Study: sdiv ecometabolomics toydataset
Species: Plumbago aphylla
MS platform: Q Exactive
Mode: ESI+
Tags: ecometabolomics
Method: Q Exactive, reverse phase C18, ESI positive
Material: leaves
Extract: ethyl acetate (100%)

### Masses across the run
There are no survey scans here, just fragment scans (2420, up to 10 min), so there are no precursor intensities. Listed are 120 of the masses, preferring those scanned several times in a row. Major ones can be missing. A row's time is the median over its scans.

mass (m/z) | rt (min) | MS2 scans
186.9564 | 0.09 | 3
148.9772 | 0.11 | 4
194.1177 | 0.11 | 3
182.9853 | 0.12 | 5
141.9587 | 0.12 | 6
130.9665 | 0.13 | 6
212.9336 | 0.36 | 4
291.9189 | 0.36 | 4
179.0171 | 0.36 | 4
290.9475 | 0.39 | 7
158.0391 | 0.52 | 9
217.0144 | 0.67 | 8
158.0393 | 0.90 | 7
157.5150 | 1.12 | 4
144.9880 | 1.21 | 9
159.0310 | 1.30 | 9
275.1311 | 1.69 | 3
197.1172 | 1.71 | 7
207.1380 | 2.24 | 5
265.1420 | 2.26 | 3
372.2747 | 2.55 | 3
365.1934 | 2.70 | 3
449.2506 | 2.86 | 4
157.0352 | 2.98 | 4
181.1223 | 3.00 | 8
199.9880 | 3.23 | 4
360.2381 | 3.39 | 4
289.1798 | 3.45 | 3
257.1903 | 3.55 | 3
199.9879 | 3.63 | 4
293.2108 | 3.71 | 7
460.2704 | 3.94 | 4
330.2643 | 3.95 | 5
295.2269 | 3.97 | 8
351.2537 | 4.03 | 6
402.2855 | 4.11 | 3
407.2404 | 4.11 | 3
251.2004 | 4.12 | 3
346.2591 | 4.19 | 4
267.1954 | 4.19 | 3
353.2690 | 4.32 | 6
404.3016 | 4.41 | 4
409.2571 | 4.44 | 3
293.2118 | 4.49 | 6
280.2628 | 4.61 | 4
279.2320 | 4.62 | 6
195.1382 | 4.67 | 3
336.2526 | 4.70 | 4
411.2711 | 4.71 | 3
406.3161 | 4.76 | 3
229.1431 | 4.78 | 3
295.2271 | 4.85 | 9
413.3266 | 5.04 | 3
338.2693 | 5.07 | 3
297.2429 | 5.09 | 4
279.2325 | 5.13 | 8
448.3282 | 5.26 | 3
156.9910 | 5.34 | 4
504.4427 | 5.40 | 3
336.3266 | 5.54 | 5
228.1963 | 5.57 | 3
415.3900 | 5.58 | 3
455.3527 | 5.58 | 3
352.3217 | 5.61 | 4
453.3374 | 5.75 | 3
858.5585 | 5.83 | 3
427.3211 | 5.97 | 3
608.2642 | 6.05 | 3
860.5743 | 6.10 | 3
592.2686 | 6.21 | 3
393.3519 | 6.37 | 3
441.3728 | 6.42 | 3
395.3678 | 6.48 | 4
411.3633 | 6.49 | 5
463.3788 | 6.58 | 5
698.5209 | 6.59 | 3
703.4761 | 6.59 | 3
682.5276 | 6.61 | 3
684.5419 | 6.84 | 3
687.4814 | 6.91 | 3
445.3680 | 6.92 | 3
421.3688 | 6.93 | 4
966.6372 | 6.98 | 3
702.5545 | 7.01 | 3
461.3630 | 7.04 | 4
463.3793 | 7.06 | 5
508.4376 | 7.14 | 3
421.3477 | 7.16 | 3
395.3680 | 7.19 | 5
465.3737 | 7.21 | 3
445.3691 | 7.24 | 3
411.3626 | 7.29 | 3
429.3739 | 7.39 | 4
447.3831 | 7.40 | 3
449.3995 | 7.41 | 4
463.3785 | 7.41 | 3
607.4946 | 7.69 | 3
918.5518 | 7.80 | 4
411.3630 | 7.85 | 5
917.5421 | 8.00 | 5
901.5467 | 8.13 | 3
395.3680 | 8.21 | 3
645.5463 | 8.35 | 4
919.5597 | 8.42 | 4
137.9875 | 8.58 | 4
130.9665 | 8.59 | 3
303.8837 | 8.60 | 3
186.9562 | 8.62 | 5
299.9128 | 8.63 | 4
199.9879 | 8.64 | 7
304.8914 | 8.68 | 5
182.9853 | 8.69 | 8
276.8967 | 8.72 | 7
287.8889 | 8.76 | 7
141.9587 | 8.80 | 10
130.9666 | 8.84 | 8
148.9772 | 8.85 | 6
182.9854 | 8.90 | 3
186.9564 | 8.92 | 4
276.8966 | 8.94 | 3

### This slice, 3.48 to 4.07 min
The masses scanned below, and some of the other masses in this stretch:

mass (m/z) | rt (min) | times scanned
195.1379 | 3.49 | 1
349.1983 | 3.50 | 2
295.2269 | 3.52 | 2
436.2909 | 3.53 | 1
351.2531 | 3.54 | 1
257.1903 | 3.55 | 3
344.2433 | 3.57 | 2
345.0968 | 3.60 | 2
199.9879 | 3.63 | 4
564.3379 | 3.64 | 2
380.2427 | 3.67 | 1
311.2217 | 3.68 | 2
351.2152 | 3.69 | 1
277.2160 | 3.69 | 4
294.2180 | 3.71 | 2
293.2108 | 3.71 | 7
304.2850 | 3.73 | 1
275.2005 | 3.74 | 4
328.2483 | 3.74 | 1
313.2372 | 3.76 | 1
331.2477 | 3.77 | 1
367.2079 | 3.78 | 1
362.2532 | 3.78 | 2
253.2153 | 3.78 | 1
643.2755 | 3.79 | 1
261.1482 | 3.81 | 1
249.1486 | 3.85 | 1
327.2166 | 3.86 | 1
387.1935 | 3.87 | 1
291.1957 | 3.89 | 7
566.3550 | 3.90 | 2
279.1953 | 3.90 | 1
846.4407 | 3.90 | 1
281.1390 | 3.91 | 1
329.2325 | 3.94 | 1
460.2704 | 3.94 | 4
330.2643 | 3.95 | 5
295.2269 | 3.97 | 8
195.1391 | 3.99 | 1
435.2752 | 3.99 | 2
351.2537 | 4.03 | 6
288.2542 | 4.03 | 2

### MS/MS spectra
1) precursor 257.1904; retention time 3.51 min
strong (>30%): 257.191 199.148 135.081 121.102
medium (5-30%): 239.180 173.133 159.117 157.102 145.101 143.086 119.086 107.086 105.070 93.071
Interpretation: The ion is C18H25O+. Likely class: Prenol lipids.
Peak assignments:
  93.071 C7H9+
  105.070 C8H9+
  107.086 C8H11+
  119.086 C9H11+
  121.102 C9H13+
  135.081 C9H11O+
  143.086 C11H11+
  145.101 C11H13+
  157.102 C12H13+
  159.117 C12H15+
  173.133 C13H17+
  199.148 C15H19+
  239.180 C18H23+
  257.191 C18H25O+ (precursor)

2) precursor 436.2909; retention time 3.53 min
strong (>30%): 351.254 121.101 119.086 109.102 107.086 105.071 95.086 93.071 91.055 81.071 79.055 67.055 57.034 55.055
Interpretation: Formula only (level 4): C21H38O8, [M+NH4]+.
Peak assignments:
  55.055 C4H7+
  57.034 C3H5O+
  67.055 C5H7+
  79.055 C6H7+
  81.071 C6H9+
  91.055 C7H7+
  93.071 C7H9+
  95.086 C7H11+
  105.071 C8H9+
  107.086 C8H11+
  109.102 C8H13+
  119.086 C9H11+
  121.101 C9H13+

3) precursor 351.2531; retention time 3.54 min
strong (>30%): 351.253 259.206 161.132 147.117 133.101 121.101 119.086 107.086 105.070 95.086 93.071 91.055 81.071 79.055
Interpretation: The ion is C21H35O4+.
Peak assignments:
  79.055 C6H7+
  81.071 C6H9+
  91.055 C7H7+
  93.071 C7H9+
  95.086 C7H11+
  105.070 C8H9+
  107.086 C8H11+
  119.086 C9H11+
  121.101 C9H13+
  147.117 C11H15+
  161.132 C12H17+
  259.206 C18H27O+
  351.253 C21H35O4+ (precursor)

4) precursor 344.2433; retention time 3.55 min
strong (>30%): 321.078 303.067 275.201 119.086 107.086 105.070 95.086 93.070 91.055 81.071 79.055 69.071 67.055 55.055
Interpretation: C18H34NO5+; most likely C18H30O5 as [M+NH4]+. No structure assigned.
Peak assignments:
  55.055 C4H7+
  67.055 C5H7+
  69.071 C5H9+
  79.055 C6H7+
  81.071 C6H9+
  91.055 C7H7+
  93.070 C7H9+
  95.086 C7H11+
  105.070 C8H9+
  107.086 C8H11+
  119.086 C9H11+

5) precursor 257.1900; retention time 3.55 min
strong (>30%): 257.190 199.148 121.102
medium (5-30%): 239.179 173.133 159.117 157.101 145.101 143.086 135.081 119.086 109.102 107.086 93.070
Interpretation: The ion is C18H25O+.
Peak assignments:
  93.070 C7H9+
  107.086 C8H11+
  109.102 C8H13+
  119.086 C9H11+
  121.102 C9H13+
  135.081 C9H11O+
  143.086 C11H11+
  145.101 C11H13+
  157.101 C12H13+
  159.117 C12H15+
  173.133 C13H17+
  199.148 C15H19+
  239.179 C18H23+
  257.190 C18H25O+ (precursor)

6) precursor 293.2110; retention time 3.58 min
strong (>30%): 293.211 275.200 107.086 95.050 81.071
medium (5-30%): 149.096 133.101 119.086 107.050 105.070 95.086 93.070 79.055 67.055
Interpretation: The ion is C18H29O3+.
Peak assignments:
  67.055 C5H7+
  79.055 C6H7+
  81.071 C6H9+
  93.070 C7H9+
  95.050 C6H7O+
  95.086 C7H11+
  105.070 C8H9+
  107.050 C7H7O+
  107.086 C8H11+
  119.086 C9H11+
  149.096 C10H13O+
  275.200 C18H27O2+
  293.211 C18H29O3+ (precursor)

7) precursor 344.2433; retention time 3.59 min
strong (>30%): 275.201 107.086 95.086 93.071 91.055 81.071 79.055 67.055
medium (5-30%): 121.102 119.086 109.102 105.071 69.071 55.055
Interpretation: C18H34NO5+; most likely C18H30O5 as [M+NH4]+. No structure assigned.
Peak assignments:
  55.055 C4H7+
  67.055 C5H7+
  69.071 C5H9+
  79.055 C6H7+
  81.071 C6H9+
  91.055 C7H7+
  93.071 C7H9+
  95.086 C7H11+
  105.071 C8H9+
  107.086 C8H11+
  109.102 C8H13+
  119.086 C9H11+
  121.102 C9H13+

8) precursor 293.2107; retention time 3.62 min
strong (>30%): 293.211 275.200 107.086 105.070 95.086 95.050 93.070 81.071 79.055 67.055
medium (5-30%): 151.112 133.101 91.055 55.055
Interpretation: The ion is C18H29O3+. Likely class: Fatty Acyls.
Peak assignments:
  55.055 C4H7+
  67.055 C5H7+
  79.055 C6H7+
  81.071 C6H9+
  91.055 C7H7+
  93.070 C7H9+
  95.050 C6H7O+
  95.086 C7H11+
  105.070 C8H9+
  107.086 C8H11+
  151.112 C10H15O+
  275.200 C18H27O2+
  293.211 C18H29O3+ (precursor)

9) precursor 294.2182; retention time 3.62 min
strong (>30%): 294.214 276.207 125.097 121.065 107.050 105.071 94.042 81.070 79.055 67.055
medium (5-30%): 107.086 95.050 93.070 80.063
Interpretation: C16H28N3O2+ fits the precursor's mass; [M+H]+ of C16H27N3O2. Structure not assigned.
Peak assignments:
  67.055 C5H7+
  79.055 C6H7+
  81.070 C6H9+
  93.070 C7H9+
  94.042 C6H6O+•
  95.050 C6H7O+
  105.071 C8H9+
  107.050 C7H7O+
  107.086 C8H11+
  121.065 C8H9O+
  125.097 C8H13O+
  276.207 C16H26N3O+

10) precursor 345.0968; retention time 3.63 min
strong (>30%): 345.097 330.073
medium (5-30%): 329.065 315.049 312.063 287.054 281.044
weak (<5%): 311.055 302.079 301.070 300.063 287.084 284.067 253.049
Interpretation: [M+H]+ of santin (C18H16O7); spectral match. COc1ccc(-c2oc3cc(O)c(OC)c(O)c3c(=O)c2OC)cc1.
Peak assignments:
  253.049 C15H9O4+
  281.044 C16H9O5+
  284.067 C16H12O5+•
  287.054 C15H11O6+
  311.055 C17H11O6+
  312.063 C17H12O6+•
  315.049 C16H11O7+
  329.065 C17H13O7+
  330.073 C17H14O7+•
  345.097 C18H17O7+ (precursor)

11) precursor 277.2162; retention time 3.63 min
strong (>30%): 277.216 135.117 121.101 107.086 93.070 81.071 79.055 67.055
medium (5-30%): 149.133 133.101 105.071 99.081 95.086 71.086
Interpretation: The ion is C18H29O2+.
Peak assignments:
  67.055 C5H7+
  71.086 C5H11+
  79.055 C6H7+
  81.071 C6H9+
  93.070 C7H9+
  95.086 C7H11+
  99.081 C6H11O+
  105.071 C8H9+
  107.086 C8H11+
  121.101 C9H13+
  135.117 C10H15+
  149.133 C11H17+
  277.216 C18H29O2+ (precursor)

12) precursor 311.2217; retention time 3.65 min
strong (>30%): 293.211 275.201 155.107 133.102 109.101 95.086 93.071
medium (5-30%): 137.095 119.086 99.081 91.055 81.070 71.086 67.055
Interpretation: The ion is C18H31O4+.
Peak assignments:
  67.055 C5H7+
  71.086 C5H11+
  81.070 C6H9+
  91.055 C7H7+
  93.071 C7H9+
  95.086 C7H11+
  99.081 C6H11O+
  109.101 C8H13+
  119.086 C9H11+
  155.107 C9H15O2+
  275.201 C18H27O2+
  293.211 C18H29O3+

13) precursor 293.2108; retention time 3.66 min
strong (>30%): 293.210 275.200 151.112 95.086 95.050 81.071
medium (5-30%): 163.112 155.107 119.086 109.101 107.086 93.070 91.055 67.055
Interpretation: The ion is C18H29O3+.
Peak assignments:
  67.055 C5H7+
  81.071 C6H9+
  91.055 C7H7+
  93.070 C7H9+
  95.050 C6H7O+
  95.086 C7H11+
  107.086 C8H11+
  109.101 C8H13+
  119.086 C9H11+
  151.112 C10H15O+
  155.107 C9H15O2+
  163.112 C11H15O+
  275.200 C18H27O2+
  293.210 C18H29O3+ (precursor)

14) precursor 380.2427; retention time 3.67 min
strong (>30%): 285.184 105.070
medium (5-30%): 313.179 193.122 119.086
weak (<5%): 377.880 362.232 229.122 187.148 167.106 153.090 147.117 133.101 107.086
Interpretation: C21H34NO5+; most likely C21H30O5 as [M+NH4]+. No structure assigned.
Ranked candidates for C21H30O5 [M+NH4]+:
  C=C1CCC2C(C)(CCC(O)C2(C)C(=O)OC)C1CCC1=CCOC1=O, p=0.26
  COC1C=C(C(=O)O)C2(C)CCC(C)C(C)(CCC3=CCOC3=O)C2C1, p=0.09
  methyl 6alpha-hydroxy-3,13-clerodadien-15,16-olid-18-oate, COC(=O)C1=CCCC2C(C)(CCC3=CC(=O)OC3)C(C)CC(O)C12C, p=0.05
  COC1C=C(CCC2(C)C(C)CCC3(C)C(C(=O)O)=CCCC32)C(=O)O1, p=0.04
  something else, p=0.56
Peak assignments:
  105.070 C8H9+
  119.086 C9H11+
  167.106 C10H15O2+
  193.122 C12H17O2+
  285.184 C19H25O2+
  313.179 C20H25O3+

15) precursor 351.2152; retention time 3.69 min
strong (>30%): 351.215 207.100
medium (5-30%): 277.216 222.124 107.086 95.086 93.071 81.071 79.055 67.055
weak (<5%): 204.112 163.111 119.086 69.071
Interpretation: C18H32NaO5+; most likely C18H32O5 as [M+Na]+. No structure assigned.
Peak assignments:
  67.055 C5H7+
  79.055 C6H7+
  81.071 C6H9+
  93.071 C7H9+
  95.086 C7H11+
  107.086 C8H11+
  119.086 C9H11+
  163.111 C9H16NaO+
  207.100 C10H16NaO3+
  277.216 C16H30NaO2+
  351.215 C18H32NaO5+ (precursor)

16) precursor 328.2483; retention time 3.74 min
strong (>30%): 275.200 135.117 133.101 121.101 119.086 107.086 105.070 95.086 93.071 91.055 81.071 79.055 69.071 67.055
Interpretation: C18H34NO4+; most likely C18H30O4 as [M+NH4]+. No structure assigned.
Peak assignments:
  67.055 C5H7+
  69.071 C5H9+
  79.055 C6H7+
  81.071 C6H9+
  91.055 C7H7+
  93.071 C7H9+
  95.086 C7H11+
  105.070 C8H9+
  107.086 C8H11+
  119.086 C9H11+
  121.101 C9H13+
  135.117 C10H15+
  275.200 C18H27O2+

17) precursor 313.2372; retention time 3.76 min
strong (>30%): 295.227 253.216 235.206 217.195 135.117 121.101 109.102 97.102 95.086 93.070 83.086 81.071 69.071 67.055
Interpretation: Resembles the [M+H]+ spectrum of FA 18:2;O (m/z 297.2424); the precursor differs by +O. Formula C18H32O4, [M+H]+. Reads as an extra oxygen (hydroxylated or oxidized form). The formula is firmer than the structure.
Peak assignments:
  67.055 C5H7+
  69.071 C5H9+
  81.071 C6H9+
  83.086 C6H11+
  93.070 C7H9+
  95.086 C7H11+
  97.102 C7H13+
  109.102 C8H13+
  121.101 C9H13+
  135.117 C10H15+
  295.227 C18H31O3+

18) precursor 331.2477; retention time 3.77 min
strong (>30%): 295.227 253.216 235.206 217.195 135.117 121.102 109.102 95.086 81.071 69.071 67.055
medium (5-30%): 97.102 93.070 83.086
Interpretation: C18H35O5+; most likely C18H34O5 as [M+H]+. No structure assigned.
Peak assignments:
  67.055 C5H7+
  69.071 C5H9+
  81.071 C6H9+
  83.086 C6H11+
  93.070 C7H9+
  95.086 C7H11+
  97.102 C7H13+
  109.102 C8H13+
  121.102 C9H13+
  135.117 C10H15+
  217.195 C16H25+
  235.206 C16H27O+
  253.216 C16H29O2+
  295.227 C18H31O3+

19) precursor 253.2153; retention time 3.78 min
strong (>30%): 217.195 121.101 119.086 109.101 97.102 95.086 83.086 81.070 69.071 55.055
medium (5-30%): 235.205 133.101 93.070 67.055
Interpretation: The ion is C16H29O2+. Likely class: Fatty Acyls.
Peak assignments:
  55.055 C4H7+
  67.055 C5H7+
  69.071 C5H9+
  81.070 C6H9+
  83.086 C6H11+
  93.070 C7H9+
  95.086 C7H11+
  97.102 C7H13+
  109.101 C8H13+
  119.086 C9H11+
  121.101 C9H13+
  217.195 C16H25+
  235.205 C16H27O+

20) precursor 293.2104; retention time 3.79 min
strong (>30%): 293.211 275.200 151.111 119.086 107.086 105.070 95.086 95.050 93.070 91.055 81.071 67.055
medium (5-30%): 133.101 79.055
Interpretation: Comes out with scan 16, and the two masses fit one molecule, C18H30O4, as [M+NH4]+ there and [M+H-H2O]+ here. So this ion is probably C18H29O3+.
Peak assignments:
  67.055 C5H7+
  79.055 C6H7+
  81.071 C6H9+
  91.055 C7H7+
  93.070 C7H9+
  95.050 C6H7O+
  95.086 C7H11+
  105.070 C8H9+
  107.086 C8H11+
  119.086 C9H11+
  151.111 C10H15O+
  275.200 C18H27O2+
  293.211 C18H29O3+ (precursor)

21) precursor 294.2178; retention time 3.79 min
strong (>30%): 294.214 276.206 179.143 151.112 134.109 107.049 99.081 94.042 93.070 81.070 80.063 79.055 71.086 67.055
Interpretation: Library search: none. No confident formula. Low-mass fragments fit 93.070 C7H9+, 81.070 C6H9+, 79.055 C6H7+, 71.086 C5H11+, 67.055 C5H7+.

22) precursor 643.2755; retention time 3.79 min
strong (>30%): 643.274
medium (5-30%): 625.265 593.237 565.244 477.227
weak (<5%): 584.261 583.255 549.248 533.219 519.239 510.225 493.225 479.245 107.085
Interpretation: C35H39N4O8+; most likely C35H38N4O8 as [M+H]+. No structure assigned.
Peak assignments:
  107.085 C8H11+
  510.225 C27H32N3O7+
  549.248 C32H37O8+
  583.255 C33H35N4O6+
  625.265 C35H37N4O7+
  643.274 C35H39N4O8+ (precursor)

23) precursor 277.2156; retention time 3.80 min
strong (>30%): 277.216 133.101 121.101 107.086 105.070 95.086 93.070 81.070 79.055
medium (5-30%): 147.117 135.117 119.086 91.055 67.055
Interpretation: The ion is C18H29O2+.
Peak assignments:
  67.055 C5H7+
  79.055 C6H7+
  81.070 C6H9+
  91.055 C7H7+
  93.070 C7H9+
  95.086 C7H11+
  105.070 C8H9+
  107.086 C8H11+
  119.086 C9H11+
  121.101 C9H13+
  135.117 C10H15+
  147.117 C11H15+
  277.216 C18H29O2+ (precursor)

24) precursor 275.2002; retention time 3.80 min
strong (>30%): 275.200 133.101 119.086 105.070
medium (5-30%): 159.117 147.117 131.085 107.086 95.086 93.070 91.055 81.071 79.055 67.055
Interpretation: The ion is C18H27O2+.
Peak assignments:
  67.055 C5H7+
  79.055 C6H7+
  81.071 C6H9+
  91.055 C7H7+
  93.070 C7H9+
  95.086 C7H11+
  105.070 C8H9+
  107.086 C8H11+
  119.086 C9H11+
  131.085 C10H11+
  147.117 C11H15+
  159.117 C12H15+
  275.200 C18H27O2+ (precursor)

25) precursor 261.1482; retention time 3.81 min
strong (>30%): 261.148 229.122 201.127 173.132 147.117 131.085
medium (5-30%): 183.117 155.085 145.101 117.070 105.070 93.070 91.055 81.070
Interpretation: The ion is C16H21O3+.
Peak assignments:
  81.070 C6H9+
  91.055 C7H7+
  93.070 C7H9+
  105.070 C8H9+
  117.070 C9H9+
  131.085 C10H11+
  145.101 C11H13+
  147.117 C11H15+
  155.085 C12H11+
  173.132 C13H17+
  183.117 C14H15+
  201.127 C14H17O+
  229.122 C15H17O2+
  261.148 C16H21O3+ (precursor)

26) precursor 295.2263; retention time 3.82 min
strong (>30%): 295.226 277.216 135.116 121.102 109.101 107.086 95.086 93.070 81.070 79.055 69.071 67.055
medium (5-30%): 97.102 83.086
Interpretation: The ion is C18H31O3+.
Peak assignments:
  67.055 C5H7+
  69.071 C5H9+
  79.055 C6H7+
  81.070 C6H9+
  83.086 C6H11+
  93.070 C7H9+
  95.086 C7H11+
  97.102 C7H13+
  107.086 C8H11+
  109.101 C8H13+
  121.102 C9H13+
  135.116 C10H15+
  277.216 C18H29O2+
  295.226 C18H31O3+ (precursor)

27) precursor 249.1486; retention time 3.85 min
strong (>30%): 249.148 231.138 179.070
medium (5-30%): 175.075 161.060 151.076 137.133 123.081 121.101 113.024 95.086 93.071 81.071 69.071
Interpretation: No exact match. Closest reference: 9a-hydroxy-3,4a,5-trimethyl-5,6,7,8,8a,9-hexahydro-4H-benzo[f][1]benzofuran-2-one, CC1=C2CC3(C)C(C)CCCC3CC2(O)OC1=O ([M+H]+ 251.1642), shifted by -2.0157 (-H2). Ion C15H21O3+, neutral C15H20O3. The formula is firmer than the structure.
Peak assignments:
  69.071 C5H9+
  81.071 C6H9+
  93.071 C7H9+
  95.086 C7H11+
  121.101 C9H13+
  123.081 C8H11O+
  151.076 C9H11O2+
  161.060 C10H9O2+
  175.075 C11H11O2+
  231.138 C15H19O2+
  249.148 C15H21O3+ (precursor)

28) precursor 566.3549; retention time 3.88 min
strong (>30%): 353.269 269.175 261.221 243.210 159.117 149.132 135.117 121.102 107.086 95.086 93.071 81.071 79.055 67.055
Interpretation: C27H52NO11+; most likely C27H48O11 as [M+NH4]+. No structure assigned.
Peak assignments:
  67.055 C5H7+
  79.055 C6H7+
  81.071 C6H9+
  93.071 C7H9+
  95.086 C7H11+
  107.086 C8H11+
  121.102 C9H13+
  135.117 C10H15+
  149.132 C11H17+
  159.117 C12H15+
  243.210 C18H27+
  261.221 C18H29O+
  269.175 C15H25O4+
  353.269 C21H37O4+

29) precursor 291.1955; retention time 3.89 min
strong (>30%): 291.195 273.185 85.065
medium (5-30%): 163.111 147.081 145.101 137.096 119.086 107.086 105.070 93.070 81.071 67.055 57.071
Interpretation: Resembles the [M+H-2H2O]+ spectrum of FA 18:2;O3 (m/z 293.2111); the precursor differs by -H2. Ion formula C18H27O3+. The formula is firmer than the structure.
Peak assignments:
  67.055 C5H7+
  81.071 C6H9+
  93.070 C7H9+
  105.070 C8H9+
  107.086 C8H11+
  119.086 C9H11+
  137.096 C9H13O+
  145.101 C11H13+
  147.081 C10H11O+
  163.111 C11H15O+
  273.185 C18H25O2+
  291.195 C18H27O3+ (precursor)

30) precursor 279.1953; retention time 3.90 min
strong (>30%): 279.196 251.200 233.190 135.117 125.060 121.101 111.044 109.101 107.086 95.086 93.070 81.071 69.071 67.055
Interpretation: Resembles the [M+H-H2O]+ spectrum of FA 17:2;O (m/z 265.2162); the precursor differs by +O -H2. Ion formula C17H27O3+. The scaffold is a hypothesis.
Peak assignments:
  67.055 C5H7+
  69.071 C5H9+
  81.071 C6H9+
  93.070 C7H9+
  95.086 C7H11+
  107.086 C8H11+
  109.101 C8H13+
  111.044 C6H7O2+
  121.101 C9H13+
  135.117 C10H15+
  279.196 C17H27O3+ (precursor)

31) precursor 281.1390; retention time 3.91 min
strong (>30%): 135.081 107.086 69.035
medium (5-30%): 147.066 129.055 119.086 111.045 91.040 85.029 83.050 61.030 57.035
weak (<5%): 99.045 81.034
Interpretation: The ion is C15H21O5+.
Ranked candidates for C15H22O6 [M+H-H2O]+:
  Cc1ccc(C2OC(CO)C(O)C(C(O)CO)O2)cc1C, p=0.27
  Cc1ccc(C2OCC(O)C(C(O)C(O)CO)O2)cc1C, p=0.09
  Cc1ccc(C2OCC(O)C(C(O)C(O)CO)O2)c(C)c1, p=0.07
  something else, p=0.57
Peak assignments:
  57.035 C3H5O+
  61.030 C2H5O2+
  69.035 C4H5O+
  83.050 C5H7O+
  85.029 C4H5O2+
  91.040 C3H7O3+
  99.045 C5H7O2+
  107.086 C8H11+
  111.045 C6H7O2+
  119.086 C9H11+
  129.055 C6H9O3+
  135.081 C9H11O+
  147.066 C6H11O4+

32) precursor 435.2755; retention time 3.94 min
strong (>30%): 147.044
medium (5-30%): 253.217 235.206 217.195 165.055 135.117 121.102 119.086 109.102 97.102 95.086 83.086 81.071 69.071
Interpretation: C25H39O6+; most likely C25H38O6 as [M+H]+. No structure assigned.
Peak assignments:
  69.071 C5H9+
  81.071 C6H9+
  83.086 C6H11+
  95.086 C7H11+
  97.102 C7H13+
  109.102 C8H13+
  119.086 C9H11+
  121.102 C9H13+
  135.117 C10H15+
  147.044 C9H7O2+
  165.055 C9H9O3+
  217.195 C16H25+
  235.206 C16H27O+
  253.217 C16H29O2+

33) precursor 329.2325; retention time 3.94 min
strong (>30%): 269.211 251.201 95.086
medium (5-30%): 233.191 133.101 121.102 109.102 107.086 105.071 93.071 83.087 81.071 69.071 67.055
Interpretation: The ion is C18H33O5+.
Peak assignments:
  67.055 C5H7+
  69.071 C5H9+
  81.071 C6H9+
  83.087 C6H11+
  93.071 C7H9+
  95.086 C7H11+
  105.071 C8H9+
  107.086 C8H11+
  109.102 C8H13+
  121.102 C9H13+
  233.191 C16H25O+
  251.201 C16H27O2+
  269.211 C16H29O3+

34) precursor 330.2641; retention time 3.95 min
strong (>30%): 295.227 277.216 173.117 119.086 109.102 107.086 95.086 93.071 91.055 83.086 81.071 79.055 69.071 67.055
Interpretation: C18H36NO4+; most likely C18H32O4 as [M+NH4]+. No structure assigned.
Peak assignments:
  67.055 C5H7+
  69.071 C5H9+
  79.055 C6H7+
  81.071 C6H9+
  83.086 C6H11+
  91.055 C7H7+
  93.071 C7H9+
  95.086 C7H11+
  107.086 C8H11+
  109.102 C8H13+
  119.086 C9H11+
  173.117 C9H17O3+
  277.216 C18H29O2+
  295.227 C18H31O3+

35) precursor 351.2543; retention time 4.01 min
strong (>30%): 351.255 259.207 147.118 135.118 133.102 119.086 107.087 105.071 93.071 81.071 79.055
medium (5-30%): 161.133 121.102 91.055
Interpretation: The ion is C21H35O4+.
Peak assignments:
  79.055 C6H7+
  81.071 C6H9+
  91.055 C7H7+
  93.071 C7H9+
  105.071 C8H9+
  107.087 C8H11+
  119.086 C9H11+
  121.102 C9H13+
  135.118 C10H15+
  147.118 C11H15+
  161.133 C12H17+
  259.207 C18H27O+
  351.255 C21H35O4+ (precursor)

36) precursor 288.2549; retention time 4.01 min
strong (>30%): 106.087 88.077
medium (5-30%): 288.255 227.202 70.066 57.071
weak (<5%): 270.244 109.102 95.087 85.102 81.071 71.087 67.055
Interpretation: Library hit: Lauryl diethanolamide; C16H33NO3; [M+H]+; CCCCCCCCCCCC(=O)N(CCO)CCO. Branching and double-bond position are not determined by this spectrum.
Peak assignments:
  57.071 C4H9+
  67.055 C5H7+
  70.066 C4H8N+
  71.087 C5H11+
  81.071 C6H9+
  85.102 C6H13+
  88.077 C4H10NO+
  95.087 C7H11+
  106.087 C4H12NO2+
  109.102 C8H13+
  227.202 C14H27O2+
  270.244 C16H32NO2+
  288.255 C16H34NO3+ (precursor)

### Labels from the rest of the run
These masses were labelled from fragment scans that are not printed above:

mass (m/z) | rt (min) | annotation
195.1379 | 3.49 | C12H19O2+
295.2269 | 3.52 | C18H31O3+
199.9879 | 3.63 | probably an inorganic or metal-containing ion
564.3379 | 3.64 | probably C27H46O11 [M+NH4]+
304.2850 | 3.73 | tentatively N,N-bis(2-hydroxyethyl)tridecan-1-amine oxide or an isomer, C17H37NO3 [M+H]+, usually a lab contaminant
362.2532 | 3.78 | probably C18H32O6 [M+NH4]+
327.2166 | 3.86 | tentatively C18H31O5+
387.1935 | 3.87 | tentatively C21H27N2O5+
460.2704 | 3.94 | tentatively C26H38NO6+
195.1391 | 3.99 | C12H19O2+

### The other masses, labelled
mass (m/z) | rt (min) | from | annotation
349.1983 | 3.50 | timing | probably [M+Na]+ of the molecule that gives 344.2433 (C18H30O5)
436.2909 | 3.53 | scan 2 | probably C21H38O8 [M+NH4]+
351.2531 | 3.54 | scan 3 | C21H35O4+
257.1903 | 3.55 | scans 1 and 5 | C18H25O+
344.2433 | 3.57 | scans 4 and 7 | probably C18H30O5 [M+NH4]+
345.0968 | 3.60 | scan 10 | putatively santin, C18H16O7 [M+H]+
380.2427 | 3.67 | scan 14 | probably C21H30O5 [M+NH4]+
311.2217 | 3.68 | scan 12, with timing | probably [M+H]+ of the molecule that gives 328.2483 (C18H30O4)
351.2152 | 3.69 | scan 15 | probably C18H32O5 [M+Na]+
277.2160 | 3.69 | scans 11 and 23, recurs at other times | C18H29O2+ (perhaps background, or a peak's tail)
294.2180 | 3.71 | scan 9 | probably C16H27N3O2 [M+H]+
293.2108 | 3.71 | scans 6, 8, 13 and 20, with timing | probably [M+H-H2O]+ of the molecule that gives 328.2483 (C18H30O4)
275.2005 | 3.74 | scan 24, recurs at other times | C18H27O2+ (perhaps background, or a peak's tail)
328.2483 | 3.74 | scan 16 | probably C18H30O4 [M+NH4]+
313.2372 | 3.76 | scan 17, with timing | probably [M+H-H2O]+ of the molecule that gives 331.2477 (C18H34O5)
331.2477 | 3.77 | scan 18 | probably C18H34O5 [M+H]+
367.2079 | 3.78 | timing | probably [M+Na]+ of the molecule that gives 362.2532 (C18H32O6)
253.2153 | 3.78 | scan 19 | C16H29O2+
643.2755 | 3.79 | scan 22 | probably C35H38N4O8 [M+H]+
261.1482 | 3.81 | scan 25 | C16H21O3+
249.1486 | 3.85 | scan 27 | probably C15H20O3 [M+H]+
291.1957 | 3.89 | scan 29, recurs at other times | C18H27O3+ (perhaps background, or a peak's tail)
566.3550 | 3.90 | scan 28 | probably C27H48O11 [M+NH4]+
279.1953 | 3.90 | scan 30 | C17H27O3+
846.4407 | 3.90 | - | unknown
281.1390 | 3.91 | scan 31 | C15H21O5+
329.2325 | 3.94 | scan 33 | C18H33O5+
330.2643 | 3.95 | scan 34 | probably C18H32O4 [M+NH4]+
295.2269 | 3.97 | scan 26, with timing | probably [M+H-H2O]+ of the molecule that gives 330.2643 (C18H32O4)
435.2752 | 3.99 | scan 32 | probably C25H38O6 [M+H]+
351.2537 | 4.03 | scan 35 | C21H35O4+
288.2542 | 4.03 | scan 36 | putatively Lauryl diethanolamide or an isomer, C16H33NO3 [M+H]+, usually a lab contaminant

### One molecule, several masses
- At 3.57 min, 2 masses probably come from one molecule, C18H30O5: 344.2433 [M+NH4]+ and 349.1983 [M+Na]+.
- At 3.74 min, 3 masses probably come from one molecule, C18H30O4: 328.2483 [M+NH4]+, 311.2217 [M+H]+ and 293.2108 [M+H-H2O]+.
- At 3.77 min, 2 masses probably come from one molecule, C18H34O5: 331.2477 [M+H]+ and 313.2372 [M+H-H2O]+.
- At 3.78 min, 2 masses probably come from one molecule, C18H32O6: 362.2532 [M+NH4]+ and 367.2079 [M+Na]+.
- At 3.95 min, 2 masses probably come from one molecule, C18H32O4: 330.2643 [M+NH4]+ and 295.2269 [M+H-H2O]+.